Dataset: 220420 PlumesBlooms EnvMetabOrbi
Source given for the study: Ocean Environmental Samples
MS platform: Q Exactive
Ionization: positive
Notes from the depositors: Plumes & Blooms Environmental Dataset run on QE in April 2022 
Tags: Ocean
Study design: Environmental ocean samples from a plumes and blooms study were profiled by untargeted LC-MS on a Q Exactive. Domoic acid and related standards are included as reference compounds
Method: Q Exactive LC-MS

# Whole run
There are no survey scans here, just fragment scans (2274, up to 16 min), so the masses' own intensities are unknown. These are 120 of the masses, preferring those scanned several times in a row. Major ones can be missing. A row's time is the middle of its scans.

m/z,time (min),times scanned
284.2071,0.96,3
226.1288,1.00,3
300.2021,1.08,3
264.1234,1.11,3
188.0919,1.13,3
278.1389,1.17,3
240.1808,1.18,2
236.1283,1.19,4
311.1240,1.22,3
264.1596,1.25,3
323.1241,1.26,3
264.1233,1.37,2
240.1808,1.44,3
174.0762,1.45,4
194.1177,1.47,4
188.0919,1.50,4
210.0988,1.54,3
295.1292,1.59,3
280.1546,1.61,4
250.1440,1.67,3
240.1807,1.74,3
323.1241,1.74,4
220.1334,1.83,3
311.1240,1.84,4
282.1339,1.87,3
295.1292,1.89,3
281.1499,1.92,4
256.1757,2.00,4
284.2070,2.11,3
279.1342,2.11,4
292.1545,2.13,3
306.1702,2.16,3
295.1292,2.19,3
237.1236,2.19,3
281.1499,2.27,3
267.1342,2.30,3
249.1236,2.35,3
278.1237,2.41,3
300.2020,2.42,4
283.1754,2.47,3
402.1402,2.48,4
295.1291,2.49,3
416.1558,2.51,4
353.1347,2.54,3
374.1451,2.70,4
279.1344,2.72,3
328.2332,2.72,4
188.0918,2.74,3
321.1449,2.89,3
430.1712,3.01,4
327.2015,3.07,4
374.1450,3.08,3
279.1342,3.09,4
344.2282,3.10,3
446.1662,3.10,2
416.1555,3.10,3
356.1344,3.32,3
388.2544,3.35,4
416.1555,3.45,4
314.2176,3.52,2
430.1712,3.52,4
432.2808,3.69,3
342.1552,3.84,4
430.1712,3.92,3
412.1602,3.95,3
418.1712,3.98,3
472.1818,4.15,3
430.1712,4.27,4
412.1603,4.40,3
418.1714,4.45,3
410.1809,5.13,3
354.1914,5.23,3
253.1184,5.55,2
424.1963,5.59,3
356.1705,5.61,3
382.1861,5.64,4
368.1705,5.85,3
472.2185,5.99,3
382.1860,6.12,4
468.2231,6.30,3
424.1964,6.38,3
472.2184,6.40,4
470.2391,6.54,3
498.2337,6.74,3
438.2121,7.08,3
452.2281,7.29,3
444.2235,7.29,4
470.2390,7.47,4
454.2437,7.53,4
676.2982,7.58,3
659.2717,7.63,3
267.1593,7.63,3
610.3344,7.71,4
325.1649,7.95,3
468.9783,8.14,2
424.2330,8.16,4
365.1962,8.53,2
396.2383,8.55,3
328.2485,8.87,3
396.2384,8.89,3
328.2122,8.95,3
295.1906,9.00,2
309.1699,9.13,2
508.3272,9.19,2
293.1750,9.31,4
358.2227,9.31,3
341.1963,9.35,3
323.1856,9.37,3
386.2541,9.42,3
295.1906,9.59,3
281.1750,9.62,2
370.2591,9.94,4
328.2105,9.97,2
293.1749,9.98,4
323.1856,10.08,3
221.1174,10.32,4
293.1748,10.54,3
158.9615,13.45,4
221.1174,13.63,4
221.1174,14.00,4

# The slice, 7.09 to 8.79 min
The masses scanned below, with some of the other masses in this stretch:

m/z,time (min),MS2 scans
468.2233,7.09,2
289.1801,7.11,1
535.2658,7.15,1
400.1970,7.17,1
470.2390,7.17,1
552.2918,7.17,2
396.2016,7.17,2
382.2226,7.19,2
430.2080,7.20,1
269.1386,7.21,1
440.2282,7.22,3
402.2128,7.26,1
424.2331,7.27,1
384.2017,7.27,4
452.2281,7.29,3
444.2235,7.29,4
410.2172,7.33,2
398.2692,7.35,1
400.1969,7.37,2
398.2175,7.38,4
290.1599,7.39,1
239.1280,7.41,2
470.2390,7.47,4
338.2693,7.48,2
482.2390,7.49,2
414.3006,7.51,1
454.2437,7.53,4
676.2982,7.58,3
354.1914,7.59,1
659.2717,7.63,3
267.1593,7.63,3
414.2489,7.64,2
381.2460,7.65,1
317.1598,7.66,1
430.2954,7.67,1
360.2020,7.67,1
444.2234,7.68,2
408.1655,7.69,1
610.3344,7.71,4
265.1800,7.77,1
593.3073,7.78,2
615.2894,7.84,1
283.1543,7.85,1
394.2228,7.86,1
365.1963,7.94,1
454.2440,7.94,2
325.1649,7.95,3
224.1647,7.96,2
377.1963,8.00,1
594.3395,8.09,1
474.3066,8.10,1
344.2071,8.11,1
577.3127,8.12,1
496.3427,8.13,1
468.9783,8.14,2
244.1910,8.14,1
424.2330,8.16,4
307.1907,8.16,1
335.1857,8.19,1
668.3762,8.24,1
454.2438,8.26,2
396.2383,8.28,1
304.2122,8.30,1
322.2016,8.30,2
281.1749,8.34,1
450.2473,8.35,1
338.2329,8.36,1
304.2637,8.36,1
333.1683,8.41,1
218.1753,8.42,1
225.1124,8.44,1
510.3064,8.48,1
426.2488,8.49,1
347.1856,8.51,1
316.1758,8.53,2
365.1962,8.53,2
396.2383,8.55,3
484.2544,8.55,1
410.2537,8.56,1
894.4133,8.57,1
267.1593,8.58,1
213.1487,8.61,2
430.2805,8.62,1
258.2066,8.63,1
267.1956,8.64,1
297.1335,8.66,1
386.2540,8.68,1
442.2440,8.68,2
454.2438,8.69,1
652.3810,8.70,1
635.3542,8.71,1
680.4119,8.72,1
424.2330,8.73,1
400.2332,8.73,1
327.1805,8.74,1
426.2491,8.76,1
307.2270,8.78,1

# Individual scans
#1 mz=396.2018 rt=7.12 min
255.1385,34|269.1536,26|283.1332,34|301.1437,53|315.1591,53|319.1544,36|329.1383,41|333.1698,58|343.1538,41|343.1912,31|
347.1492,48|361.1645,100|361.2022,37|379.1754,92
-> Ion C20H30NO7+, likely [M+NH4]+ of C20H26O7; structure open. (p = 0.96).
Annotated peaks: m/z 255.1385 C17H19O2+; m/z 269.1536 C18H21O2+; m/z 283.1332 C18H19O3+; m/z 301.1437 C18H21O4+; m/z 315.1591 C19H23O4+; m/z 319.1544 C18H23O5+ (C2H7NO2 lost); m/z 329.1383 C19H21O5+; m/z 333.1698 C19H25O5+ (CH5NO2 lost); m/z 343.1538 C20H23O5+ (2 H2O + NH3 lost); m/z 347.1492 C19H23O6+; m/z 361.1645 C20H25O6+ (H2O + NH3 lost); m/z 379.1754 C20H27O7+ (NH3 lost)

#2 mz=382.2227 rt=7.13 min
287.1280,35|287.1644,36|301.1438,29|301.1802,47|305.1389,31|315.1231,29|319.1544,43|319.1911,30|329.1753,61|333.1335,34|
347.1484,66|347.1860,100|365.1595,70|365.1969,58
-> Ion C20H32NO6+, likely [M+NH4]+ of C20H28O6; structure open. (p = 0.95).
Annotated peaks: m/z 287.1280 C17H19O4+; m/z 287.1644 C18H23O3+; m/z 301.1438 C18H21O4+; m/z 301.1802 C19H25O3+; m/z 305.1389 C17H21O5+; m/z 319.1544 C18H23O5+; m/z 319.1911 C19H27O4+ (CH5NO2 lost); m/z 329.1753 C20H25O4+ (2 H2O + NH3 lost); m/z 347.1860 C20H27O5+ (H2O + NH3 lost); m/z 365.1969 C20H29O6+ (NH3 lost)

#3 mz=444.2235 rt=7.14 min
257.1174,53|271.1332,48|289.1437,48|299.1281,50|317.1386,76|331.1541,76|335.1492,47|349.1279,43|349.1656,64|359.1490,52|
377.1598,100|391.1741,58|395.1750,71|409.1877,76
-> Ion C21H34NO9+, likely [M+NH4]+ of C21H30O9; structure open. (p = 0.95).
Annotated peaks: m/z 299.1281 C18H19O4+; m/z 317.1386 C18H21O5+; m/z 331.1541 C19H23O5+; m/z 335.1492 C18H23O6+; m/z 349.1279 C18H21O7+; m/z 349.1656 C19H25O6+; m/z 359.1490 C20H23O6+; m/z 377.1598 C20H25O7+

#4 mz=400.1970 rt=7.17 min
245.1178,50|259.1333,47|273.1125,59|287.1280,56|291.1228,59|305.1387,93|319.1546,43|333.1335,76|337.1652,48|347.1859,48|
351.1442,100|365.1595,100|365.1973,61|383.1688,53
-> Ion C19H30NO8+, likely [M+NH4]+ of C19H26O8; structure open. (p = 0.98).
Annotated peaks: m/z 259.1333 C16H19O3+; m/z 273.1125 C16H17O4+; m/z 287.1280 C17H19O4+; m/z 291.1228 C16H19O5+; m/z 305.1387 C17H21O5+; m/z 319.1546 C18H23O5+; m/z 333.1335 C18H21O6+; m/z 337.1652 C18H25O6+ (CH5NO2 lost); m/z 351.1442 C18H23O7+; m/z 365.1595 C19H25O7+ (H2O + NH3 lost)

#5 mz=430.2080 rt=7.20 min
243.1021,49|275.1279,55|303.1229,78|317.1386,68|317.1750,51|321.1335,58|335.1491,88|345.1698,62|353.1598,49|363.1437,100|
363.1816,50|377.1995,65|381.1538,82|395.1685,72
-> Ion C20H32NO9+, likely [M+NH4]+ of C20H28O9; structure open. (p = 0.98).
Annotated peaks: m/z 303.1229 C17H19O5+; m/z 317.1386 C18H21O5+; m/z 317.1750 C19H25O4+; m/z 321.1335 C17H21O6+; m/z 335.1491 C18H23O6+; m/z 353.1598 C18H25O7+ (C2H7NO2 lost); m/z 363.1437 C19H23O7+; m/z 381.1538 C19H25O8+

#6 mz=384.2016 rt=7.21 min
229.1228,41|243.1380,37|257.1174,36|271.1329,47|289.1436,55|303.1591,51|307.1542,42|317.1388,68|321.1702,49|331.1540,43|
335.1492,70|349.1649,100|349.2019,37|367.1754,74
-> Ion C19H30NO7+, likely [M+NH4]+ of C19H26O7; structure open. (p = 0.97).
Annotated peaks: m/z 243.1380 C16H19O2+; m/z 257.1174 C16H17O3+; m/z 271.1329 C17H19O3+; m/z 289.1436 C17H21O4+; m/z 303.1591 C18H23O4+; m/z 307.1542 C17H23O5+ (C2H7NO2 lost); m/z 317.1388 C18H21O5+; m/z 321.1702 C18H25O5+ (CH5NO2 lost); m/z 331.1540 C19H23O5+ (2 H2O + NH3 lost); m/z 335.1492 C18H23O6+; m/z 349.1649 C19H25O6+ (H2O + NH3 lost); m/z 367.1754 C19H27O7+ (NH3 lost)

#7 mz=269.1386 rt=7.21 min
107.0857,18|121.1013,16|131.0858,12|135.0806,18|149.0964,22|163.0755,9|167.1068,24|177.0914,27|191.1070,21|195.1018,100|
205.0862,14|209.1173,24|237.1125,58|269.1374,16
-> Ion C14H21O5+, likely [M+H]+ of C14H20O5; structure open. (p = 0.95).
Annotated peaks: m/z 107.0857 C8H11+ (C6H10O5 lost); m/z 121.1013 C9H13+ (C5H8O5 lost); m/z 131.0858 C10H11+ (C4H10O5 lost); m/z 135.0806 C9H11O+ (C5H10O4 lost); m/z 149.0964 C10H13O+ (C4H8O4 lost); m/z 163.0755 C10H11O2+ (C4H10O3 lost); m/z 167.1068 C10H15O2+ (C4H6O3 lost); m/z 177.0914 C11H13O2+ (C3H8O3 lost); m/z 191.1070 C12H15O2+ (C2H6O3 lost); m/z 195.1018 C11H15O3+ (C3H6O2 lost); m/z 205.0862 C12H13O3+; m/z 209.1173 C12H17O3+ (C2H4O2 lost); m/z 237.1125 C13H17O4+ (CH4O lost); m/z 269.1374 C14H21O5+ (precursor)

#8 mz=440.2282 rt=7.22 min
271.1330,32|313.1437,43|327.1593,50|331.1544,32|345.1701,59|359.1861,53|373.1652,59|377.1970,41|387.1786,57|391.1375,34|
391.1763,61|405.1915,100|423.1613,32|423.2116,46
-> Ion C22H34NO8+, likely [M+NH4]+ of C22H30O8; structure open. (p = 0.96).
Annotated peaks: m/z 313.1437 C19H21O4+; m/z 327.1593 C20H23O4+; m/z 331.1544 C19H23O5+; m/z 345.1701 C20H25O5+; m/z 359.1861 C21H27O5+; m/z 373.1652 C21H25O6+; m/z 377.1970 C21H29O6+ (CH5NO2 lost); m/z 391.1763 C21H27O7+; m/z 405.1915 C22H29O7+ (H2O + NH3 lost)

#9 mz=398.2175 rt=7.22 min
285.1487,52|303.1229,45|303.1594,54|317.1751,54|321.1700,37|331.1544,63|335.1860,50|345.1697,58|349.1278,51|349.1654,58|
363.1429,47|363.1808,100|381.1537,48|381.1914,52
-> Ion C20H32NO7+, likely [M+NH4]+ of C20H28O7; structure open. (p = 0.98).
Annotated peaks: m/z 285.1487 C18H21O3+; m/z 303.1229 C17H19O5+; m/z 303.1594 C18H23O4+; m/z 317.1751 C19H25O4+; m/z 321.1700 C18H25O5+ (C2H7NO2 lost); m/z 331.1544 C19H23O5+; m/z 335.1860 C19H27O5+ (CH5NO2 lost); m/z 345.1697 C20H25O5+ (2 H2O + NH3 lost); m/z 349.1654 C19H25O6+; m/z 363.1808 C20H27O6+ (H2O + NH3 lost); m/z 381.1914 C20H29O7+ (NH3 lost)

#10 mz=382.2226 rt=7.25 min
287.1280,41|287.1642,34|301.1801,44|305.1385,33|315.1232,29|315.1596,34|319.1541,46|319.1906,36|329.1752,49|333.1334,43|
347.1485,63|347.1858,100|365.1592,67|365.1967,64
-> Ion C20H32NO6+, likely [M+NH4]+ of C20H28O6; structure open. (p = 0.98).
Annotated peaks: m/z 287.1280 C17H19O4+; m/z 287.1642 C18H23O3+; m/z 301.1801 C19H25O3+; m/z 305.1385 C17H21O5+; m/z 315.1596 C19H23O4+; m/z 319.1541 C18H23O5+; m/z 319.1906 C19H27O4+ (CH5NO2 lost); m/z 329.1752 C20H25O4+ (2 H2O + NH3 lost); m/z 347.1858 C20H27O5+ (H2O + NH3 lost); m/z 365.1967 C20H29O6+ (NH3 lost)

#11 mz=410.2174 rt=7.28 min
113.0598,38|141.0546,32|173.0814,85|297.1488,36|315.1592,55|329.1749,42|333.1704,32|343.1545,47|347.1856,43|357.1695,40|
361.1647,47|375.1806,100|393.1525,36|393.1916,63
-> Ion C21H32NO7+, likely [M+NH4]+ of C21H28O7; structure open. (p = 0.96).
Annotated peaks: m/z 113.0598 C6H9O2+; m/z 141.0546 C7H9O3+; m/z 173.0814 C8H13O4+; m/z 297.1488 C19H21O3+; m/z 315.1592 C19H23O4+; m/z 329.1749 C20H25O4+; m/z 333.1704 C19H25O5+ (C2H7NO2 lost); m/z 343.1545 C20H23O5+; m/z 347.1856 C20H27O5+ (CH5NO2 lost); m/z 357.1695 C21H25O5+ (2 H2O + NH3 lost); m/z 361.1647 C20H25O6+; m/z 375.1806 C21H27O6+ (H2O + NH3 lost); m/z 393.1916 C21H29O7+ (NH3 lost)

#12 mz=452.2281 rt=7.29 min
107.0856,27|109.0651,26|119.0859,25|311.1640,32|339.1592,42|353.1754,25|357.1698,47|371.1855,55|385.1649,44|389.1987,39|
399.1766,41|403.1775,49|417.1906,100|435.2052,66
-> Ion C23H34NO8+, likely [M+NH4]+ of C23H30O8; structure open. (p = 0.96).
Annotated peaks: m/z 107.0856 C8H11+; m/z 109.0651 C7H9O+; m/z 119.0859 C9H11+; m/z 311.1640 C20H23O3+; m/z 339.1592 C21H23O4+; m/z 353.1754 C22H25O4+; m/z 357.1698 C21H25O5+; m/z 371.1855 C22H27O5+; m/z 385.1649 C22H25O6+; m/z 417.1906 C23H29O7+ (H2O + NH3 lost)

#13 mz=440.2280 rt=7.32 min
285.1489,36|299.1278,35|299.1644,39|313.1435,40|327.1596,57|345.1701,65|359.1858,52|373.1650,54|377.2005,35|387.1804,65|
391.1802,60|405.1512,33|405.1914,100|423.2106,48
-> Ion C22H34NO8+, likely [M+NH4]+ of C22H30O8; structure open. (p = 0.98).
Annotated peaks: m/z 299.1644 C19H23O3+; m/z 313.1435 C19H21O4+; m/z 327.1596 C20H23O4+; m/z 345.1701 C20H25O5+; m/z 359.1858 C21H27O5+; m/z 373.1650 C21H25O6+; m/z 387.1804 C22H27O6+ (2 H2O + NH3 lost); m/z 405.1914 C22H29O7+ (H2O + NH3 lost)

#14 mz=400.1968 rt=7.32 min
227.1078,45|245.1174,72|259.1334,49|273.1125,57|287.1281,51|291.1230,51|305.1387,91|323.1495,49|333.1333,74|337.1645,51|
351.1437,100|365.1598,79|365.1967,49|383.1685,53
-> Ion C19H30NO8+, likely [M+NH4]+ of C19H26O8; structure open. (p = 0.98).
Annotated peaks: m/z 259.1334 C16H19O3+; m/z 273.1125 C16H17O4+; m/z 287.1281 C17H19O4+; m/z 291.1230 C16H19O5+; m/z 305.1387 C17H21O5+; m/z 323.1495 C17H23O6+ (C2H7NO2 lost); m/z 333.1333 C18H21O6+; m/z 337.1645 C18H25O6+ (CH5NO2 lost); m/z 351.1437 C18H23O7+; m/z 365.1598 C19H25O7+ (H2O + NH3 lost)

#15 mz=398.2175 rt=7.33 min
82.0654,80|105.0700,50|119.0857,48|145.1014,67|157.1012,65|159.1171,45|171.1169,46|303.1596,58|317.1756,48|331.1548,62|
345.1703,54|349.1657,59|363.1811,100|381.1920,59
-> Ion formula C20H32NO7+; adduct and structure open. (p = 1.00).
Annotated peaks: m/z 105.0700 C8H9+; m/z 119.0857 C9H11+; m/z 145.1014 C11H13+; m/z 157.1012 C12H13+; m/z 159.1171 C12H15+; m/z 171.1169 C13H15+; m/z 303.1596 C18H23O4+; m/z 317.1756 C19H25O4+; m/z 331.1548 C19H23O5+; m/z 345.1703 C20H25O5+ (2 H2O + NH3 lost); m/z 349.1657 C19H25O6+; m/z 363.1811 C20H27O6+ (H2O + NH3 lost); m/z 381.1920 C20H29O7+ (NH3 lost)

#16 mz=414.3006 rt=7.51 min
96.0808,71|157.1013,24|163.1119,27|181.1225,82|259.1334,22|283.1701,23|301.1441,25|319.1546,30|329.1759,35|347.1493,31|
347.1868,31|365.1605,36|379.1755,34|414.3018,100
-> Best ion formula, uncertain: C26H40NO3+. (p = 0.84).
Annotated peaks: m/z 96.0808 C6H10N+; m/z 157.1013 C12H13+; m/z 163.1119 C11H15O+; m/z 181.1225 C11H17O2+; m/z 259.1334 C16H19O3+ (C10H21N lost); m/z 283.1701 C19H23O2+ (C7H17NO lost); m/z 414.3018 C26H40NO3+ (precursor)

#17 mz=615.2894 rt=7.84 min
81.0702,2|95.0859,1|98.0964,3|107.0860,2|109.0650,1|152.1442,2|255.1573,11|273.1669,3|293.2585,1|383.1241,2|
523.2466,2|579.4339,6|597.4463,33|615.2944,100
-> Fragments with one fitting formula: 107.0860 C8H11+, 98.0964 C6H12N+, 81.0702 C6H9+. Formula: undetermined. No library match.

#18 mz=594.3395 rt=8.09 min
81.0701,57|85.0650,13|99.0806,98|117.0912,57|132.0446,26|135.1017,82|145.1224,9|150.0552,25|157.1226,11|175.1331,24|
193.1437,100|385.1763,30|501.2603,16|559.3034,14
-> Losses from the precursor: H2O + NH3 to 559.3034. Fragments with one fitting formula: 157.1226 C9H17O2+, 145.1224 C8H17O2+, 135.1017 C6H15O3+, 117.0912 C6H13O2+, 99.0806 C6H11O+, 85.0650 C5H9O+, 81.0701 C6H9+. Tentative formulas, best first: C30H48N3O9+ 0.40. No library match.

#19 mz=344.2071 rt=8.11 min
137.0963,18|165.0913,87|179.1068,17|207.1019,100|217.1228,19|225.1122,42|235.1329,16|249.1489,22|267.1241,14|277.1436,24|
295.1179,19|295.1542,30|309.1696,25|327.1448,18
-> Best ion formula, uncertain: C17H30NO6+. (p = 0.57).
Annotated peaks: m/z 137.0963 C9H13O+; m/z 165.0913 C10H13O2+ (C7H17NO4 lost); m/z 179.1068 C11H15O2+ (C6H15NO4 lost); m/z 217.1228 C14H17O2+; m/z 225.1122 C12H17O4+ (C5H13NO2 lost); m/z 235.1329 C14H19O3+; m/z 249.1489 C15H21O3+; m/z 277.1436 C16H21O4+; m/z 295.1542 C16H23O5+; m/z 309.1696 C17H25O5+ (H2O + NH3 lost)

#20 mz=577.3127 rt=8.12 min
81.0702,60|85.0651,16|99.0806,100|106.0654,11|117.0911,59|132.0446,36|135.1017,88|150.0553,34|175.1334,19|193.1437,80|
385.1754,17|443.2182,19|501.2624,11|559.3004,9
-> Tentative formulas, best first: C30H45N2O9+ 0.85. The first would be C30H44N2O9 as [M+H]+. Assuming C30H45N2O9+: fragments: 443.2182 C24H31N2O6+, 385.1754 C21H25N2O5+, 193.1437 C9H21O4+, 175.1334 C9H19O3+, 150.0553 C8H8NO2+, 135.1017 C6H15O3+, 132.0446 C8H6NO+, 117.0911 C6H13O2+, 106.0654 C7H8N+, 99.0806 C6H11O+, 85.0651 C5H9O+, 81.0702 C6H9+. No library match.

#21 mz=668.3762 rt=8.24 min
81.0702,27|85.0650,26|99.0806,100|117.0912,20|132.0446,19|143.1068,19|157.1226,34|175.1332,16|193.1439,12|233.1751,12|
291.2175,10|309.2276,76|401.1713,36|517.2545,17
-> Fragments with one fitting formula: 157.1226 C9H17O2+, 143.1068 C8H15O2+, 117.0912 C6H13O2+, 99.0806 C6H11O+, 85.0650 C5H9O+, 81.0702 C6H9+. Formula: undetermined. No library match.

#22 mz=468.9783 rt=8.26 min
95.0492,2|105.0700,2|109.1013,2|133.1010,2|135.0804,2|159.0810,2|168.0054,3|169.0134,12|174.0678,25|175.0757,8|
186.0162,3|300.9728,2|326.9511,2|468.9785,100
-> Fragments with one fitting formula: 135.0804 C9H11O+, 133.1010 C10H13+, 109.1013 C8H13+, 105.0700 C8H9+, 95.0492 C6H7O+. Formula: undetermined. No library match.

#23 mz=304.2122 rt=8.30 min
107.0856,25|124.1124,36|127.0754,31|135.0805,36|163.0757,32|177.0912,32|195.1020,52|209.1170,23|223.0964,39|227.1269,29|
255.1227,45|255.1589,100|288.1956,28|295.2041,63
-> Ion formula C15H30NO5+; adduct and structure open. This scan alone may not settle the call. (p = 0.96).
Annotated peaks: m/z 107.0856 C8H11+; m/z 127.0754 C7H11O2+ (C8H19NO3 lost); m/z 135.0805 C9H11O+; m/z 163.0757 C10H11O2+; m/z 209.1170 C12H17O3+; m/z 255.1589 C14H23O4+

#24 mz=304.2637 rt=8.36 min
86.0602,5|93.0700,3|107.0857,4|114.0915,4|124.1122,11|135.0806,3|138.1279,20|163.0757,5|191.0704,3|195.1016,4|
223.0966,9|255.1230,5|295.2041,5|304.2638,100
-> Ion C20H34NO+, likely [M+H]+ of C20H33NO; structure open. (p = 0.79).
Annotated peaks: m/z 86.0602 C4H8NO+; m/z 93.0700 C7H9+; m/z 107.0857 C8H11+ (C12H23NO lost); m/z 114.0915 C6H12NO+ (C14H22 lost); m/z 124.1122 C8H14N+ (C12H20O lost); m/z 135.0806 C9H11O+ (C11H23N lost); m/z 138.1279 C9H16N+ (C11H18O lost); m/z 304.2638 C20H34NO+ (precursor)

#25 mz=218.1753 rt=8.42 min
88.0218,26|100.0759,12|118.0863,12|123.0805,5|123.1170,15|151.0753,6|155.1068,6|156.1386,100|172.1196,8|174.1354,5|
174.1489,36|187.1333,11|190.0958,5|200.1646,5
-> Ion C11H24NO3+, likely [M+H]+ of C11H23NO3; structure open. (p = 0.72).
Annotated peaks: m/z 100.0759 C5H10NO+ (C6H14O2 lost); m/z 118.0863 C5H12NO2+ (C6H12O lost); m/z 123.0805 C8H11O+; m/z 123.1170 C9H15+; m/z 155.1068 C9H15O2+; m/z 156.1386 C9H18NO+ (C2H6O2 lost); m/z 174.1489 C9H20NO2+ (C2H4O lost); m/z 187.1333 C10H19O3+ (CH5N lost); m/z 200.1646 C11H22NO2+ (H2O lost)

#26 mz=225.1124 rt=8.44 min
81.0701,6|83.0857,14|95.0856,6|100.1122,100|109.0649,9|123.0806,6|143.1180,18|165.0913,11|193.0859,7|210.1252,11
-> Ion formula C12H17O4+; adduct and structure open. This scan alone may not settle the call.

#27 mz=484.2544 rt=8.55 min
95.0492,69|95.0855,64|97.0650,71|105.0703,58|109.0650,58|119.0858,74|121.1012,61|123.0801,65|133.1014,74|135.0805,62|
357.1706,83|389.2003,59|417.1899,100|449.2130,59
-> Best ion formula, uncertain: C24H38NO9+. (p = 0.57).
Annotated peaks: m/z 95.0492 C6H7O+; m/z 95.0855 C7H11+; m/z 97.0650 C6H9O+; m/z 105.0703 C8H9+; m/z 109.0650 C7H9O+; m/z 119.0858 C9H11+; m/z 121.1012 C9H13+; m/z 123.0801 C8H11O+; m/z 133.1014 C10H13+; m/z 135.0805 C9H11O+; m/z 357.1706 C21H25O5+

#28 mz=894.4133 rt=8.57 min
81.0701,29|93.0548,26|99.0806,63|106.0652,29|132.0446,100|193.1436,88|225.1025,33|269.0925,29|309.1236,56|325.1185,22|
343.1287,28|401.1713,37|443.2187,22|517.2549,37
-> Fragments with one fitting formula: 106.0652 C7H8N+, 99.0806 C6H11O+, 93.0548 C3H9O3+, 81.0701 C6H9+. Formula: undetermined. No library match.

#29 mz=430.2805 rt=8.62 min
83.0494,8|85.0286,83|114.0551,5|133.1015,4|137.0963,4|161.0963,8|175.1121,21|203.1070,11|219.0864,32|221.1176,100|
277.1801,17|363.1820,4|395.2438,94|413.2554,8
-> Ion formula C22H40NO7+; adduct and structure open. (p = 0.91).
Annotated peaks: m/z 83.0494 C5H7O+; m/z 85.0286 C4H5O2+; m/z 133.1015 C10H13+; m/z 137.0963 C9H13O+; m/z 161.0963 C11H13O+; m/z 175.1121 C12H15O+; m/z 203.1070 C13H15O2+; m/z 219.0864 C9H15O6+; m/z 221.1176 C13H17O3+; m/z 395.2438 C22H35O6+ (H2O + NH3 lost)

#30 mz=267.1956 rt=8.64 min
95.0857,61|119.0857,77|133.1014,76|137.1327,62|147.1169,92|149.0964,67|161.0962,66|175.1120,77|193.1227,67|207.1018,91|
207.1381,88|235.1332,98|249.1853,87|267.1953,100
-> Ion C16H27O3+, likely [M+H]+ of C16H26O3; structure open. (p = 0.77).
Annotated peaks: m/z 95.0857 C7H11+ (C9H16O3 lost); m/z 119.0857 C9H11+ (C7H16O3 lost); m/z 133.1014 C10H13+ (C6H14O3 lost); m/z 137.1327 C10H17+ (C6H10O3 lost); m/z 147.1169 C11H15+ (C5H12O3 lost); m/z 149.0964 C10H13O+ (C6H14O2 lost); m/z 193.1227 C12H17O2+ (C4H10O lost); m/z 207.1381 C13H19O2+ (C3H8O lost); m/z 249.1853 C16H25O2+ (H2O lost); m/z 267.1953 C16H27O3+ (precursor)

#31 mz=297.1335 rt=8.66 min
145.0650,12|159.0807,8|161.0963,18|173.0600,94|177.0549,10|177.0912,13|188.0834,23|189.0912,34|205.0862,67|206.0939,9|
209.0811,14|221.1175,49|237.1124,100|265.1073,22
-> Ion C15H21O6+, likely [M+H]+ of C15H20O6; structure open. (p = 0.90).
Annotated peaks: m/z 145.0650 C10H9O+ (C5H12O5 lost); m/z 159.0807 C11H11O+ (C4H10O5 lost); m/z 161.0963 C11H13O+ (C4H8O5 lost); m/z 177.0549 C10H9O3+ (C5H12O3 lost); m/z 177.0912 C11H13O2+ (C4H8O4 lost); m/z 188.0834 C12H12O2+•; m/z 189.0912 C12H13O2+ (C3H8O4 lost); m/z 205.0862 C12H13O3+ (C3H8O3 lost); m/z 209.0811 C11H13O4+ (C4H8O2 lost); m/z 221.1175 C13H17O3+ (C2H4O3 lost); m/z 237.1124 C13H17O4+ (C2H4O2 lost); m/z 265.1073 C14H17O5+ (CH4O lost)

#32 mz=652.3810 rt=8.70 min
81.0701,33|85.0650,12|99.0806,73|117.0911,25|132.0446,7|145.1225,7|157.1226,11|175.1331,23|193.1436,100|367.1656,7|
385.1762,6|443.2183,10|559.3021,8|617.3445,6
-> Ion formula C33H54N3O10+; adduct and structure open. This ion alone may not settle the call. (p = 0.91).
Annotated peaks: m/z 81.0701 C6H9+; m/z 85.0650 C5H9O+; m/z 99.0806 C6H11O+; m/z 117.0911 C6H13O2+; m/z 132.0446 C8H6NO+; m/z 145.1225 C8H17O2+; m/z 157.1226 C9H17O2+; m/z 175.1331 C9H19O3+; m/z 193.1436 C9H21O4+; m/z 559.3021 C30H43N2O8+; m/z 617.3445 C33H49N2O9+ (H2O + NH3 lost)

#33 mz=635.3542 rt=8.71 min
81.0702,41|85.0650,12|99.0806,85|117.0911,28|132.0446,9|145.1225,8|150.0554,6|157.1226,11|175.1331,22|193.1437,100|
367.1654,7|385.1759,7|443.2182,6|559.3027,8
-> Ion C33H51N2O10+, likely [M+H]+ of C33H50N2O10; structure open. (p = 0.93).
Annotated peaks: m/z 81.0702 C6H9+; m/z 85.0650 C5H9O+; m/z 99.0806 C6H11O+; m/z 117.0911 C6H13O2+; m/z 132.0446 C8H6NO+; m/z 145.1225 C8H17O2+; m/z 150.0554 C8H8NO2+; m/z 157.1226 C9H17O2+; m/z 175.1331 C9H19O3+; m/z 193.1437 C9H21O4+; m/z 385.1759 C21H25N2O5+; m/z 443.2182 C24H31N2O6+ (C9H20O4 lost); m/z 559.3027 C30H43N2O8+ (C3H8O2 lost)

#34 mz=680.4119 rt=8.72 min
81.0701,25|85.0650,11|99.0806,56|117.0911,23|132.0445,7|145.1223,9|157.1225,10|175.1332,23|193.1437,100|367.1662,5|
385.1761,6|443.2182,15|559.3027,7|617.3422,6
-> Fragments with one fitting formula: 157.1225 C9H17O2+, 145.1223 C8H17O2+, 117.0911 C6H13O2+, 99.0806 C6H11O+, 85.0650 C5H9O+, 81.0701 C6H9+. Formula: undetermined. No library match.

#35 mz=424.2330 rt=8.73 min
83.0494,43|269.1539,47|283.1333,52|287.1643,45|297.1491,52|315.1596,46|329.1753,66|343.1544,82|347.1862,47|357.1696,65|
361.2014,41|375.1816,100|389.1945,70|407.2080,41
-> Ion C22H34NO7+, likely [M+NH4]+ of C22H30O7; structure open. (p = 0.98).
Annotated peaks: m/z 83.0494 C5H7O+; m/z 287.1643 C18H23O3+ (C4H11NO4 lost); m/z 297.1491 C19H21O3+; m/z 315.1596 C19H23O4+; m/z 329.1753 C20H25O4+; m/z 343.1544 C20H23O5+; m/z 347.1862 C20H27O5+ (C2H7NO2 lost); m/z 357.1696 C21H25O5+; m/z 361.2014 C21H29O5+ (CH5NO2 lost); m/z 375.1816 C21H27O6+; m/z 407.2080 C22H31O7+ (NH3 lost)

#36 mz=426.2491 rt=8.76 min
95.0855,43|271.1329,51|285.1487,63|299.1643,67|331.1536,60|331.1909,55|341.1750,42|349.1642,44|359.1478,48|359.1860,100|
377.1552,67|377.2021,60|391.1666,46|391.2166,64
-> Ion C22H36NO7+, likely [M+NH4]+ of C22H32O7; structure open. (p = 0.97).
Annotated peaks: m/z 95.0855 C7H11+; m/z 299.1643 C19H23O3+; m/z 331.1536 C19H23O5+; m/z 331.1909 C20H27O4+; m/z 341.1750 C21H25O4+; m/z 349.1642 C19H25O6+; m/z 359.1860 C21H27O5+

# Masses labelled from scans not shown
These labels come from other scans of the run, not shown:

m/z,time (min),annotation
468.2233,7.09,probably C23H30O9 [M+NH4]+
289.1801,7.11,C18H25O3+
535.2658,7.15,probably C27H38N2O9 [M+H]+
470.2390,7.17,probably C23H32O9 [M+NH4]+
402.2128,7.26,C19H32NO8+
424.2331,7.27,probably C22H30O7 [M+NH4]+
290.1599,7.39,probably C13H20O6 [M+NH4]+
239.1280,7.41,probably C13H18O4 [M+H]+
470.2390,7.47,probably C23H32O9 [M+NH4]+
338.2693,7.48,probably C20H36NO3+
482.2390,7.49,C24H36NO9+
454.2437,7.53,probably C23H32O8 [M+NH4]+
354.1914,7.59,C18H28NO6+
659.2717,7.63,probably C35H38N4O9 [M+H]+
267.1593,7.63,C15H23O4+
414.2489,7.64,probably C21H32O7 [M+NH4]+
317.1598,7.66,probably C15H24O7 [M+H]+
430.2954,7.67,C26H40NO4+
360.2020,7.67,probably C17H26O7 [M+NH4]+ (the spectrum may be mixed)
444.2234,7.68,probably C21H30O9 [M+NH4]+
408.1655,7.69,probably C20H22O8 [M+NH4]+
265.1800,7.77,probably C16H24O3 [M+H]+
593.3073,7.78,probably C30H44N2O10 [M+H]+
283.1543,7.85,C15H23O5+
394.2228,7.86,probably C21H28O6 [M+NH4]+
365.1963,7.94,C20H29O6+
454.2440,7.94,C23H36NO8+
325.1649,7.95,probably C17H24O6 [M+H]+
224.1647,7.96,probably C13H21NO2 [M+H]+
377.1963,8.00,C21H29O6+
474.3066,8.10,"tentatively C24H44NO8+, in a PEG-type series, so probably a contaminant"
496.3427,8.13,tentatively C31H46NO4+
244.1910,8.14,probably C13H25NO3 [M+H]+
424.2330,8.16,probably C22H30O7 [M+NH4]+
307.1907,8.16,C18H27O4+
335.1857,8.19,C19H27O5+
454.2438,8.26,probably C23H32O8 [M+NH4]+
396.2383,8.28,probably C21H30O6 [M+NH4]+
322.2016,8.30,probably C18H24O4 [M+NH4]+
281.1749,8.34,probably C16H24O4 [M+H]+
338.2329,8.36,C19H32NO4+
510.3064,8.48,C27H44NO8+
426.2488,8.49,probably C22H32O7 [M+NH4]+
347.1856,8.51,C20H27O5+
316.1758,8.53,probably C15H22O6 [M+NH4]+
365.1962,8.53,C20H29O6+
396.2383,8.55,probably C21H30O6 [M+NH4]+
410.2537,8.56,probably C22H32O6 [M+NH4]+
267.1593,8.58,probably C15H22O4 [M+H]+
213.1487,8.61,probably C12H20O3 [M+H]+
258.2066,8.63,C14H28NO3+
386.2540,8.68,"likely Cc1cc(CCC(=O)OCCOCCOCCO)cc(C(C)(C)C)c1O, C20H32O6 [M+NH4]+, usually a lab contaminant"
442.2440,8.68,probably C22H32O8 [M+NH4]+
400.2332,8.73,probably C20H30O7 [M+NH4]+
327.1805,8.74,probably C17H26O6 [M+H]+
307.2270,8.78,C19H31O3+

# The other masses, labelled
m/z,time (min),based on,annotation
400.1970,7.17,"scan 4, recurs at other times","probably C19H26O8 [M+NH4]+ (perhaps background, or a peak's tail)"
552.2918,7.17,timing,probably [M+NH4]+ of the molecule that gives 535.2658 (C27H38N2O9)
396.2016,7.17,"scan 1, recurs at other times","probably C20H26O7 [M+NH4]+ (perhaps background, or a peak's tail)"
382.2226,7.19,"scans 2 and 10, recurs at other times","probably C20H28O6 [M+NH4]+ (perhaps background, or a peak's tail)"
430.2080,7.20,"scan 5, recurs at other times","probably C20H28O9 [M+NH4]+ (perhaps background, or a peak's tail)"
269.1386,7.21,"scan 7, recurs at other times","probably C14H20O5 [M+H]+ (perhaps background, or a peak's tail)"
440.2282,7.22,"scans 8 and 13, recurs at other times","probably C22H30O8 [M+NH4]+ (perhaps background, or a peak's tail)"
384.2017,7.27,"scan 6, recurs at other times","probably C19H26O7 [M+NH4]+ (perhaps background, or a peak's tail)"
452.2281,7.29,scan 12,probably C23H30O8 [M+NH4]+
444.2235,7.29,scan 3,probably C21H30O9 [M+NH4]+
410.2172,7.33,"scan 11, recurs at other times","probably C21H28O7 [M+NH4]+ (perhaps background, or a peak's tail)"
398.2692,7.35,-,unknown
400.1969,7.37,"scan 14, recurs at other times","probably C19H26O8 [M+NH4]+ (perhaps background, or a peak's tail)"
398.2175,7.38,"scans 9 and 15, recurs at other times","probably C20H28O7 [M+NH4]+ (perhaps background, or a peak's tail)"
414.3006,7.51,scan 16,tentatively C26H40NO3+
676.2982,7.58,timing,probably [M+NH4]+ of the molecule that gives 659.2717 (C35H38N4O9)
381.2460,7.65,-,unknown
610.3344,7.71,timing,probably [M+NH4]+ of the molecule that gives 593.3073 (C30H44N2O10)
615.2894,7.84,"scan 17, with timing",probably [M+Na]+ of the molecule that gives 593.3073 (C30H44N2O10)
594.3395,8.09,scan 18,unknown
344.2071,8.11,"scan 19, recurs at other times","tentatively C17H30NO6+ (perhaps background, or a peak's tail)"
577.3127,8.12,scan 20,unknown
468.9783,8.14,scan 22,unknown
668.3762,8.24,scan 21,unknown
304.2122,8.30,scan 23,probably C15H30NO5+
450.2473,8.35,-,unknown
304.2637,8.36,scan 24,probably C20H33NO [M+H]+
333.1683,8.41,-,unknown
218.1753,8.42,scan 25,probably C11H23NO3 [M+H]+
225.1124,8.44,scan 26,probably C12H17O4+
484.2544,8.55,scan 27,tentatively C24H38NO9+
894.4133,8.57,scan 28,unknown
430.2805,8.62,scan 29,"C22H40NO7+, in a PEG-type series, so probably a contaminant"
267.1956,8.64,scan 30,probably C16H26O3 [M+H]+
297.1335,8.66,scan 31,probably C15H20O6 [M+H]+
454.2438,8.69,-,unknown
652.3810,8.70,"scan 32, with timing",probably [M+NH4]+ of the molecule that gives 635.3542 (C33H50N2O10)
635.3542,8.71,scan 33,probably C33H50N2O10 [M+H]+
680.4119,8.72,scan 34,unknown
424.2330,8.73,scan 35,probably C22H30O7 [M+NH4]+
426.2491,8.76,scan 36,probably C22H32O7 [M+NH4]+

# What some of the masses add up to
- At 7.15 min, 2 masses probably come from one molecule, C27H38N2O9: 535.2658 [M+H]+ and 552.2918 [M+NH4]+.
- At 7.63 min, 2 masses probably come from one molecule, C35H38N4O9: 659.2717 [M+H]+ and 676.2982 [M+NH4]+.
- At 7.78 min, 3 masses probably come from one molecule, C30H44N2O10: 593.3073 [M+H]+, 615.2894 [M+Na]+ and 610.3344 [M+NH4]+.
- At 8.71 min, 2 masses probably come from one molecule, C33H50N2O10: 635.3542 [M+H]+ and 652.3810 [M+NH4]+.